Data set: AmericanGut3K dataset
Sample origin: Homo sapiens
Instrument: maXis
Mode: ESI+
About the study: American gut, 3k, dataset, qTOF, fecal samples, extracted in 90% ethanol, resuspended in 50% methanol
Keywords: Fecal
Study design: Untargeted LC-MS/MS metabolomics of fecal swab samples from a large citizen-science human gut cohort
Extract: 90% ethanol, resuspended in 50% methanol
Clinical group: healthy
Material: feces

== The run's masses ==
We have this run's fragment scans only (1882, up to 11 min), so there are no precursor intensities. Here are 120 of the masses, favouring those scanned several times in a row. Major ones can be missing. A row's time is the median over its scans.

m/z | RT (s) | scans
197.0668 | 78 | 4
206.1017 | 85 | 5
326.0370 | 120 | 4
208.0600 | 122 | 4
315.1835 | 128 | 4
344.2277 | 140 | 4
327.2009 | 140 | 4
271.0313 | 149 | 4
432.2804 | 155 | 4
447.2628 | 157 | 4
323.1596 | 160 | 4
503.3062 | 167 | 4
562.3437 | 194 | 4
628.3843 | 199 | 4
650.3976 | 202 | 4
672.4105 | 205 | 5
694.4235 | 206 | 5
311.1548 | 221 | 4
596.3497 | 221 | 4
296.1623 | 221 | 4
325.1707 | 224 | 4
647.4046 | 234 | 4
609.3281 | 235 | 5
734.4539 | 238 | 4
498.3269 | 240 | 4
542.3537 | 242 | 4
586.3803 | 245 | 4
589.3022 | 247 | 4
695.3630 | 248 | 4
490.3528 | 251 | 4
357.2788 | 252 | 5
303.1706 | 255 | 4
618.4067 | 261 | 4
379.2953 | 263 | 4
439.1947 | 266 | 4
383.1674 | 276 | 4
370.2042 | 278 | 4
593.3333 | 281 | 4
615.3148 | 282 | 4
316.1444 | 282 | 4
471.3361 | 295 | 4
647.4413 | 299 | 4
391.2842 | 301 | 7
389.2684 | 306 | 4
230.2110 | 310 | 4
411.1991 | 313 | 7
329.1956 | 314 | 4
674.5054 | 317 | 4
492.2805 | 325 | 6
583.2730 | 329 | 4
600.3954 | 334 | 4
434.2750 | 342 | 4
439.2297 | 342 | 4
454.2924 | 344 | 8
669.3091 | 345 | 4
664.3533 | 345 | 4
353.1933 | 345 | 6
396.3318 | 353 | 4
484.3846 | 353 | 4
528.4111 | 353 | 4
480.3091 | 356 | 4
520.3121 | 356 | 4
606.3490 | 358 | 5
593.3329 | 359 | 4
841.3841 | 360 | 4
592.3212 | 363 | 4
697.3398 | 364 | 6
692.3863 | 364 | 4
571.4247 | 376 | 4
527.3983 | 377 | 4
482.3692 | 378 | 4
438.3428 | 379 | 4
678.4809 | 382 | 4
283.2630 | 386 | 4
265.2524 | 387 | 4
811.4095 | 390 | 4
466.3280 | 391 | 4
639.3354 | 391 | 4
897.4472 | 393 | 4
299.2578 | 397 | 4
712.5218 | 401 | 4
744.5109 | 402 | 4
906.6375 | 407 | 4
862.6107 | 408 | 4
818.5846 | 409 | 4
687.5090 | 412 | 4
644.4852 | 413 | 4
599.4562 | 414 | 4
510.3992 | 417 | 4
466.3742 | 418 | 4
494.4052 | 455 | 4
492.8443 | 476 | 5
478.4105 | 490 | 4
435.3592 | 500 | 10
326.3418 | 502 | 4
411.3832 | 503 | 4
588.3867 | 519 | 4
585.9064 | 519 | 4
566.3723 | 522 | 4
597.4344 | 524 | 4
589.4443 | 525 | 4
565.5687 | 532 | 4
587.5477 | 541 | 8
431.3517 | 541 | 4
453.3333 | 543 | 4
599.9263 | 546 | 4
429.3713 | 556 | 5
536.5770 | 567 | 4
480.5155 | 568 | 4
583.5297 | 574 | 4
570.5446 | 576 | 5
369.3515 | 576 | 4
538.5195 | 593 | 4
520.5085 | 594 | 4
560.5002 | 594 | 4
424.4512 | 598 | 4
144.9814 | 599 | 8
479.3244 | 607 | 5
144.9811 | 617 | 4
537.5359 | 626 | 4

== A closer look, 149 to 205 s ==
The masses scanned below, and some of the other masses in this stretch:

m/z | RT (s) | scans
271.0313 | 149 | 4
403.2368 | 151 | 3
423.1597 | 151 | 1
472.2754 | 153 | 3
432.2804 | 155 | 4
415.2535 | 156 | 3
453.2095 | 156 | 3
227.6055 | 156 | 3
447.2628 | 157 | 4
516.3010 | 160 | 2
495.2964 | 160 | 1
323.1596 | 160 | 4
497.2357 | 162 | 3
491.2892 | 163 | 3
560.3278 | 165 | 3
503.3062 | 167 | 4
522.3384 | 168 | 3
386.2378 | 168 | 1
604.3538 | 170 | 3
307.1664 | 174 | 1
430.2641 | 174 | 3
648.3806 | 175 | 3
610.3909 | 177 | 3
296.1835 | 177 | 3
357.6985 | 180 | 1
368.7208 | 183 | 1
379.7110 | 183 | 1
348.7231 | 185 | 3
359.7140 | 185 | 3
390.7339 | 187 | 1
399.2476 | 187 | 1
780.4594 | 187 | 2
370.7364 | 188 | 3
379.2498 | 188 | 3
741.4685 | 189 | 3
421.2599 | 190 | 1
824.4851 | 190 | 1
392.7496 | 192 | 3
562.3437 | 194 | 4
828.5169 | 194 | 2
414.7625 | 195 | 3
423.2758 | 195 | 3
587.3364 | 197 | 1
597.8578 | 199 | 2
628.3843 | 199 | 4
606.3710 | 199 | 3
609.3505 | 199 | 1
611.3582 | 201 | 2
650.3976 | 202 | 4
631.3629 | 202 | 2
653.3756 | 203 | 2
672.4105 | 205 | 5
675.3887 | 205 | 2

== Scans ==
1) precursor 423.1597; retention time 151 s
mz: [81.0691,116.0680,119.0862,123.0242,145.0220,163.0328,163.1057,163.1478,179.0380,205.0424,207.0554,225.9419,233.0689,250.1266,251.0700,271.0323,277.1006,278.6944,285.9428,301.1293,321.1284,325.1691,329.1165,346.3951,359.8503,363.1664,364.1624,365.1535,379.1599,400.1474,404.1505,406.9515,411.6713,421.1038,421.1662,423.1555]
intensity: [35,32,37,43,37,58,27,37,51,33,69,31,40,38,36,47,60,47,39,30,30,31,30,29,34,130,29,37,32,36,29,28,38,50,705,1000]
Fragments with one fitting formula: 163.1478 C12H19+, 119.0862 C9H11+.

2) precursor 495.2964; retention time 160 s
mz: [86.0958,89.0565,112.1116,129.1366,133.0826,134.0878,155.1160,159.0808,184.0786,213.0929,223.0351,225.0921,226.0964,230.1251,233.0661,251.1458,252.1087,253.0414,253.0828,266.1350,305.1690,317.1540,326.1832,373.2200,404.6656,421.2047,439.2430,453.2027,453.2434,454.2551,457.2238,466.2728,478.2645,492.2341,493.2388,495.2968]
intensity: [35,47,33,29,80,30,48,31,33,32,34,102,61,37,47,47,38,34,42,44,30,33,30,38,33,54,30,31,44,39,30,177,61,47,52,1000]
Tentative composition C28H39N4O4+. The call may need more than this one scan.

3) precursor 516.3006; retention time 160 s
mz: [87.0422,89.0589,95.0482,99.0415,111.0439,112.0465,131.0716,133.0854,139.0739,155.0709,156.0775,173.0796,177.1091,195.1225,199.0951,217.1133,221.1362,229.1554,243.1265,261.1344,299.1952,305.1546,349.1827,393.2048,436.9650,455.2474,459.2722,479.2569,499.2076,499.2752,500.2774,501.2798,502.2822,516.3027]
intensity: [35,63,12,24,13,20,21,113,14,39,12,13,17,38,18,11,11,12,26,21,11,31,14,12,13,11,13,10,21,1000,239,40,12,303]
Ion C22H46NO12+, likely [M+NH4]+ of C22H42O12; structure open. Estimated probability 0.82.
Structure candidates for C22H42O12 [M+NH4]+, most likely first:
  OCCOCCOCCOCCOC1COC2C(OCCOCCOCCOCCO)COC12: 46%
  O=C(CCCCC(=O)OCCOCCOCCOCCO)OCCOCCOCCOCCO: 7%
  none of these: 47%
Peak assignments:
  m/z 516.3027 C22H46NO12+ (precursor)
  m/z 499.2752 C22H43O12+
  m/z 133.0854 C6H13O3+
  m/z 89.0589 C4H9O2+

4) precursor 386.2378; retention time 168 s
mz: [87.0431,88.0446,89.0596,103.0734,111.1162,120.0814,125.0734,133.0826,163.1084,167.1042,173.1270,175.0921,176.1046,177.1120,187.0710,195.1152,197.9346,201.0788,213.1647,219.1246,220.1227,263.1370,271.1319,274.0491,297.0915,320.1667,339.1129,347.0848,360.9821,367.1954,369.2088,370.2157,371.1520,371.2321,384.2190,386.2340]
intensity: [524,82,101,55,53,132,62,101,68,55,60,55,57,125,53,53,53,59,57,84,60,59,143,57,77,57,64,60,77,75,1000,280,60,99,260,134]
Ion C16H36NO9+, likely [M+NH4]+ of C16H32O9; structure open. This scan alone may not settle the call. Estimated probability 0.92.
Peak assignments:
  m/z 386.2340 C16H36NO9+ (precursor)
  m/z 369.2088 C16H33O9+
  m/z 195.1152 C15H15+
  m/z 177.1120 C8H17O4+
  m/z 111.1162 C8H15+
  m/z 89.0596 C4H9O2+
  m/z 87.0431 C4H7O2+

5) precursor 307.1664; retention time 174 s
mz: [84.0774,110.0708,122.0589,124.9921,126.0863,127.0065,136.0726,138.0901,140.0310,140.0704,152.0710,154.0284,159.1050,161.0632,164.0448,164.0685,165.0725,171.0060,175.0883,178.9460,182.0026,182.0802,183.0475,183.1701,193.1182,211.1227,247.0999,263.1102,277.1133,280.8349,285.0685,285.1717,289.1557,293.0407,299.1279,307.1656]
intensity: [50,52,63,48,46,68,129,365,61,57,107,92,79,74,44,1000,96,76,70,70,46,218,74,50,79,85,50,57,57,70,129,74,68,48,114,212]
Tentative composition C16H23N2O4+. This scan alone may not settle the call. Much of the strong signal is not assigned to this ion.

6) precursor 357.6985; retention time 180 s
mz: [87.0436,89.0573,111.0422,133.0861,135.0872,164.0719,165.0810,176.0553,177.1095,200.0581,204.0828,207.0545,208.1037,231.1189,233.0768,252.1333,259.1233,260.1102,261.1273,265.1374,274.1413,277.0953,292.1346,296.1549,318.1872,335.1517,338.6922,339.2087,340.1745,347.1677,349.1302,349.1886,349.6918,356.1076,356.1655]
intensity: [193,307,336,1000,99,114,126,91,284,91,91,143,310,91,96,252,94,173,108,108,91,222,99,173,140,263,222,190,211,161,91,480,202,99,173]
Fragments with one fitting formula: 133.0861 C6H13O3+, 87.0436 C4H7O2+. Often a marker: 133.0861 (polyethylene glycol unit); isomers are possible.

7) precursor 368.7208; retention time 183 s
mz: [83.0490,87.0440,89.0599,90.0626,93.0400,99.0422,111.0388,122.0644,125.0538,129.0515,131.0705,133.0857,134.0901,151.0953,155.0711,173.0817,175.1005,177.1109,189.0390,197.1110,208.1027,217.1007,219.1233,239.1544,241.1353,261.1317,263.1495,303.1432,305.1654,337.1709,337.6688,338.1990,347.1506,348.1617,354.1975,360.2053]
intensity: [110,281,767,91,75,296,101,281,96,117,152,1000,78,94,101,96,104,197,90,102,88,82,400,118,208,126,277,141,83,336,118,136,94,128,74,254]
Fragments with one fitting formula: 131.0705 C6H11O3+, 89.0599 C4H9O2+, 87.0440 C4H7O2+. Often a marker: 89.0599 (polyethylene glycol unit); isomers are possible.

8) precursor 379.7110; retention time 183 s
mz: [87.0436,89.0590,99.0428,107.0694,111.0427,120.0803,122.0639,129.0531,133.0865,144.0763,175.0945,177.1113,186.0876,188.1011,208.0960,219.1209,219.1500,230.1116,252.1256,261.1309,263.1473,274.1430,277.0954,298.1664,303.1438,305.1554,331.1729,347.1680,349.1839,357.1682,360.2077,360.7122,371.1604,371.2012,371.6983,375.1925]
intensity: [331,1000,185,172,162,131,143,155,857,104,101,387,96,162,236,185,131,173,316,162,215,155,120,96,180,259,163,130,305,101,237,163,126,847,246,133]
Fragments with one fitting formula: 133.0865 C6H13O3+, 120.0803 C8H10N+, 107.0694 C4H11O3+, 89.0590 C4H9O2+, 87.0436 C4H7O2+. Often a marker: 133.0865 (polyethylene glycol unit), 89.0590 (polyethylene glycol unit); isomers are possible.

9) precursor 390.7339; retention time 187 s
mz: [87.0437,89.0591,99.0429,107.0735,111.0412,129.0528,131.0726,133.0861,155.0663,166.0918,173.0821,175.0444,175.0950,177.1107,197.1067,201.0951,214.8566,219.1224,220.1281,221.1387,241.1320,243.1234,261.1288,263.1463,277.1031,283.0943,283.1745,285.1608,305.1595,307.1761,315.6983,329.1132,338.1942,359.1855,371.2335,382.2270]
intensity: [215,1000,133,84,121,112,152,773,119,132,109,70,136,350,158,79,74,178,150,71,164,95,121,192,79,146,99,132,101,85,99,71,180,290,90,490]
Fragments with one fitting formula: 133.0861 C6H13O3+, 89.0591 C4H9O2+, 87.0437 C4H7O2+. Often a marker: 133.0861 (polyethylene glycol unit), 89.0591 (polyethylene glycol unit); isomers are possible.

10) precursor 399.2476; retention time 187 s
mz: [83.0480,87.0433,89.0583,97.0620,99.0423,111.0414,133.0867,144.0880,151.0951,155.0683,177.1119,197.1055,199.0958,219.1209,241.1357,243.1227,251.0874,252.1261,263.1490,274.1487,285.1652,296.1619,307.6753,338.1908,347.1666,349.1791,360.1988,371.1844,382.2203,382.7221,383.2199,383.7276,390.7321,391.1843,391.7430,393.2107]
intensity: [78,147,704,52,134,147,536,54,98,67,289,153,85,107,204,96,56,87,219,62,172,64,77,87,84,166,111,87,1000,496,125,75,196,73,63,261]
Mass differences fit NH3 to 382.2203. Fragments with one fitting formula: 87.0433 C4H7O2+.

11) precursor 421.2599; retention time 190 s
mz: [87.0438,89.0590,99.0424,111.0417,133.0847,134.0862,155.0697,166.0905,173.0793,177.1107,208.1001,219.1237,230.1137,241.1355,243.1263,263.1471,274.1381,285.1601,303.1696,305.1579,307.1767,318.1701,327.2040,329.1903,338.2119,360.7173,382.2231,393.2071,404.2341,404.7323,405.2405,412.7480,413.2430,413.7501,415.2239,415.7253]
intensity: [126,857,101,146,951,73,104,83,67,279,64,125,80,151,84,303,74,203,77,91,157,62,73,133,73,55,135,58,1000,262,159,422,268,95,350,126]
Mass differences fit NH3 to 404.2341. Fragments with one fitting formula: 89.0590 C4H9O2+, 87.0438 C4H7O2+. Often a marker: 89.0590 (polyethylene glycol unit); isomers are possible.

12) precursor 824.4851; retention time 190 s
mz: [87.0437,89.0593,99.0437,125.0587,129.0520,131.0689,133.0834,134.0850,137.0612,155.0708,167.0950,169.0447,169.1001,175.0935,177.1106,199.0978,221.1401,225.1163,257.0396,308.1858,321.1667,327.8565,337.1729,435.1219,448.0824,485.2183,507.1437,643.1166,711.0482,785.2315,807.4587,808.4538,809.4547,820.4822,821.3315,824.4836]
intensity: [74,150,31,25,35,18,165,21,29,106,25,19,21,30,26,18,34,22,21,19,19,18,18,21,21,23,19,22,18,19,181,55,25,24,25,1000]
Mass differences fit NH3 to 807.4587. Fragments with one fitting formula: 169.1001 C13H13+, 155.0708 C8H11O3+, 89.0593 C4H9O2+, 87.0437 C4H7O2+. Often a marker: 89.0593 (polyethylene glycol unit); isomers are possible.

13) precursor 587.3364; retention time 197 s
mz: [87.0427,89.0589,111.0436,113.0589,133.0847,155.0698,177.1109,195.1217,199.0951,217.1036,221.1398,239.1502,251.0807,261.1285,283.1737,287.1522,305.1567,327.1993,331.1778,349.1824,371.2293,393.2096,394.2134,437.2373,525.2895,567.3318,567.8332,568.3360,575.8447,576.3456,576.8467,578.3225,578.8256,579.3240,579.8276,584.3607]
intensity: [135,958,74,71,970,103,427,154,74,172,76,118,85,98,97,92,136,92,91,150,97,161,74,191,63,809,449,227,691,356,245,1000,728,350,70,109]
Mass differences fit HF to 567.3318. Fragments with one fitting formula: 89.0589 C4H9O2+. Often a marker: 89.0589 (polyethylene glycol unit); isomers are possible.

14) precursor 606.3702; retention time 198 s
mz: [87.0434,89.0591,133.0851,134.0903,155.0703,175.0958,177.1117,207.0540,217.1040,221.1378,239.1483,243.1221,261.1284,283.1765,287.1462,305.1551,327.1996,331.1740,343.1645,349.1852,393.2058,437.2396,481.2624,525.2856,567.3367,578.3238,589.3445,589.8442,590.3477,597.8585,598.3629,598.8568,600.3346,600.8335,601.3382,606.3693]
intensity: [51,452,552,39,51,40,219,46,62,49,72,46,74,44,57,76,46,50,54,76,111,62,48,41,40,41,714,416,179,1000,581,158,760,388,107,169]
Tentative composition C26H56NO14+. This scan alone may not settle the call. Much of the strong signal is not assigned to this ion.

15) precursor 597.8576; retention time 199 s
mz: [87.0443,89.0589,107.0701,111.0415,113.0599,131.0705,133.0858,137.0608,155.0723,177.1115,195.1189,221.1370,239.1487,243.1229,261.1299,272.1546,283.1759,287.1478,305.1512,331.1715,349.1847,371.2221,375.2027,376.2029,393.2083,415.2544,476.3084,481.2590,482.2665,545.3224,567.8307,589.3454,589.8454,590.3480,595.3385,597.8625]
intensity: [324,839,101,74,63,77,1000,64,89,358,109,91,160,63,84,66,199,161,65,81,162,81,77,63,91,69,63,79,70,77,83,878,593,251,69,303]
Fragments with one fitting formula: 131.0705 C6H11O3+, 113.0599 C6H9O2+, 107.0701 C4H11O3+, 89.0589 C4H9O2+, 87.0443 C4H7O2+. Often a marker: 89.0589 (polyethylene glycol unit); isomers are possible.

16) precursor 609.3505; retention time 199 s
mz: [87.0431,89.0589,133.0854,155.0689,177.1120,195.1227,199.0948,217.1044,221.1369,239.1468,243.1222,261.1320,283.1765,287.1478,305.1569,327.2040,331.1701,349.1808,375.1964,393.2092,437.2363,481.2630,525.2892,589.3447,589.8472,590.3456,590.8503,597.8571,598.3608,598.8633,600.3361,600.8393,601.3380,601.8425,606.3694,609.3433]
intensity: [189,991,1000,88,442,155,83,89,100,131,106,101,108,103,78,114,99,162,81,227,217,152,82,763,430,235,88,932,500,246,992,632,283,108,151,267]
Mass differences fit HF to 589.3447. Fragments with one fitting formula: 89.0589 C4H9O2+, 87.0431 C4H7O2+. Often a marker: 89.0589 (polyethylene glycol unit); isomers are possible.

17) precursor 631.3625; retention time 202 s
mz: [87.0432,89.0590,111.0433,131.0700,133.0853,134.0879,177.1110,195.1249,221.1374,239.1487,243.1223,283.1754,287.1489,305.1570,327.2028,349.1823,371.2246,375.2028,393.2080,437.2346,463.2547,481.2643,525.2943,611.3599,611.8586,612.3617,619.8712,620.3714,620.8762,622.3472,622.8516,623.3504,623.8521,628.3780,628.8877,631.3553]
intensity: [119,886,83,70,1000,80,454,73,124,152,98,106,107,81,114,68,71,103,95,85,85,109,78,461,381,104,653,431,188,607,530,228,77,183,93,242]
Fragments with one fitting formula: 89.0590 C4H9O2+, 87.0432 C4H7O2+. Often a marker: 89.0590 (polyethylene glycol unit); isomers are possible.

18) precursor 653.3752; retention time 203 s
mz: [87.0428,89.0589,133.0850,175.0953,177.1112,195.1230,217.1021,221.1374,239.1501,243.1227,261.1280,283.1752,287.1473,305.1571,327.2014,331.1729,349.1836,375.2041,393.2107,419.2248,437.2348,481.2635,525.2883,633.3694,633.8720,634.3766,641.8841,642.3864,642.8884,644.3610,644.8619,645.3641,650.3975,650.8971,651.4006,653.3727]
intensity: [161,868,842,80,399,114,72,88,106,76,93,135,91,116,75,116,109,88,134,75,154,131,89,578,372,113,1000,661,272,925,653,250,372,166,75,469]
Mass differences fit HF to 633.3694. Fragments with one fitting formula: 89.0589 C4H9O2+. Often a marker: 89.0589 (polyethylene glycol unit); isomers are possible.

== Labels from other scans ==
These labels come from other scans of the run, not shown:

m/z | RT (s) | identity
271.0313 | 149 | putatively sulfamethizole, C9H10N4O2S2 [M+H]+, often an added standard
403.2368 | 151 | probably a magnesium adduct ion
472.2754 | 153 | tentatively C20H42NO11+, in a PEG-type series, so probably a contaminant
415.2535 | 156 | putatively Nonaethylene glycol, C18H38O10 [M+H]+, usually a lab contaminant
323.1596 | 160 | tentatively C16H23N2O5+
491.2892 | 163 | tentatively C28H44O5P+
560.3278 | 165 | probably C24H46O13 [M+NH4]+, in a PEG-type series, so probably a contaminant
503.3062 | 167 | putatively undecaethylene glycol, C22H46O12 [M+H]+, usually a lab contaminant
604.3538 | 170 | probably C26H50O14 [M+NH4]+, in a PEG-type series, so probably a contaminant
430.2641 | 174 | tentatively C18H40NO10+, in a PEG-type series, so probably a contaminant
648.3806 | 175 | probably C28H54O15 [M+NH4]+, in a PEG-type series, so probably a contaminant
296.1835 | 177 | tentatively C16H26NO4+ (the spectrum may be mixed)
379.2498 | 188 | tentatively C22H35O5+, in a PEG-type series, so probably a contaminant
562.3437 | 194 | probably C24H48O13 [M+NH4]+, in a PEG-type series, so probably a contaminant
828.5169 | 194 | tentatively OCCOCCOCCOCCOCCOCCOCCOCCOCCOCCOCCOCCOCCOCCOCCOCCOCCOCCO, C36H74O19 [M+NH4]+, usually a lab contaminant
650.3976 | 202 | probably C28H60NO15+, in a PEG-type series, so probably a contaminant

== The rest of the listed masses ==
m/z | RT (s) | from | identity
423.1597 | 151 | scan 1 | no label
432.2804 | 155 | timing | probably [M+NH4]+ of the molecule that gives 415.2535 (putatively Nonaethylene glycol), usually a lab contaminant
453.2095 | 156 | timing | probably [M+K]+ of the molecule that gives 415.2535 (putatively Nonaethylene glycol), usually a lab contaminant
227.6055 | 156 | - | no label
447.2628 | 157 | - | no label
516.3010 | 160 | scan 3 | probably C22H42O12 [M+NH4]+, in a PEG-type series, so probably a contaminant
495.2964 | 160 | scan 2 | tentatively C28H39N4O4+
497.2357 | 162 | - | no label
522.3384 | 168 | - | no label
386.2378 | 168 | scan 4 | probably C16H32O9 [M+NH4]+, in a PEG-type series, so probably a contaminant
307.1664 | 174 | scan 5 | tentatively C16H23N2O4+ (the spectrum may be mixed)
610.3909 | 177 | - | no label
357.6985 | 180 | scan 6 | no label
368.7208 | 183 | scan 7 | no label
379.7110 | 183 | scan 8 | no label
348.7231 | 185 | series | likely an ethoxylated polymer, in a series with steps of C2H4O
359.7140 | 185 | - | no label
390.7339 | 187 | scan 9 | no label
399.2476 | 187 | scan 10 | no label
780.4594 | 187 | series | likely an ethoxylated polymer, in a series with steps of C2H4O
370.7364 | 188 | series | likely an ethoxylated polymer, in a series with steps of C2H4O
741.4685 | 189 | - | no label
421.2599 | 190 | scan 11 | no label
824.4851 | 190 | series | likely an ethoxylated polymer, in a series with steps of C2H4O
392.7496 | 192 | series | likely an ethoxylated polymer, in a series with steps of C2H4O
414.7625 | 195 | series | likely an ethoxylated polymer, in a series with steps of C2H4O
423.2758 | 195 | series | likely an ethoxylated polymer, in a series with steps of C2H4O
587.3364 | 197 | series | likely an ethoxylated polymer, in a series with steps of C2H4O
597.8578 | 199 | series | likely an ethoxylated polymer, in a series with steps of C2H4O
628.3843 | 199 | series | likely an ethoxylated polymer, in a series with steps of C2H4O
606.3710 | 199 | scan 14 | tentatively C26H56NO14+ (the spectrum may be mixed), in a PEG-type series, so probably a contaminant
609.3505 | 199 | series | likely an ethoxylated polymer, in a series with steps of C2H4O
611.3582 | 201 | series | likely an ethoxylated polymer, in a series with steps of C2H4O
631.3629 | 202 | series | likely an ethoxylated polymer, in a series with steps of C2H4O
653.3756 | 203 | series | likely an ethoxylated polymer, in a series with steps of C2H4O
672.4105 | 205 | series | likely an ethoxylated polymer, in a series with steps of C2H4O
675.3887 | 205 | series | likely an ethoxylated polymer, in a series with steps of C2H4O

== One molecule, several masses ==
- At 156 s, 3 masses probably come from one molecule, putatively Nonaethylene glycol (C18H38O10), usually a lab contaminant: 415.2535 [M+H]+, 432.2804 [M+NH4]+ and 453.2095 [M+K]+.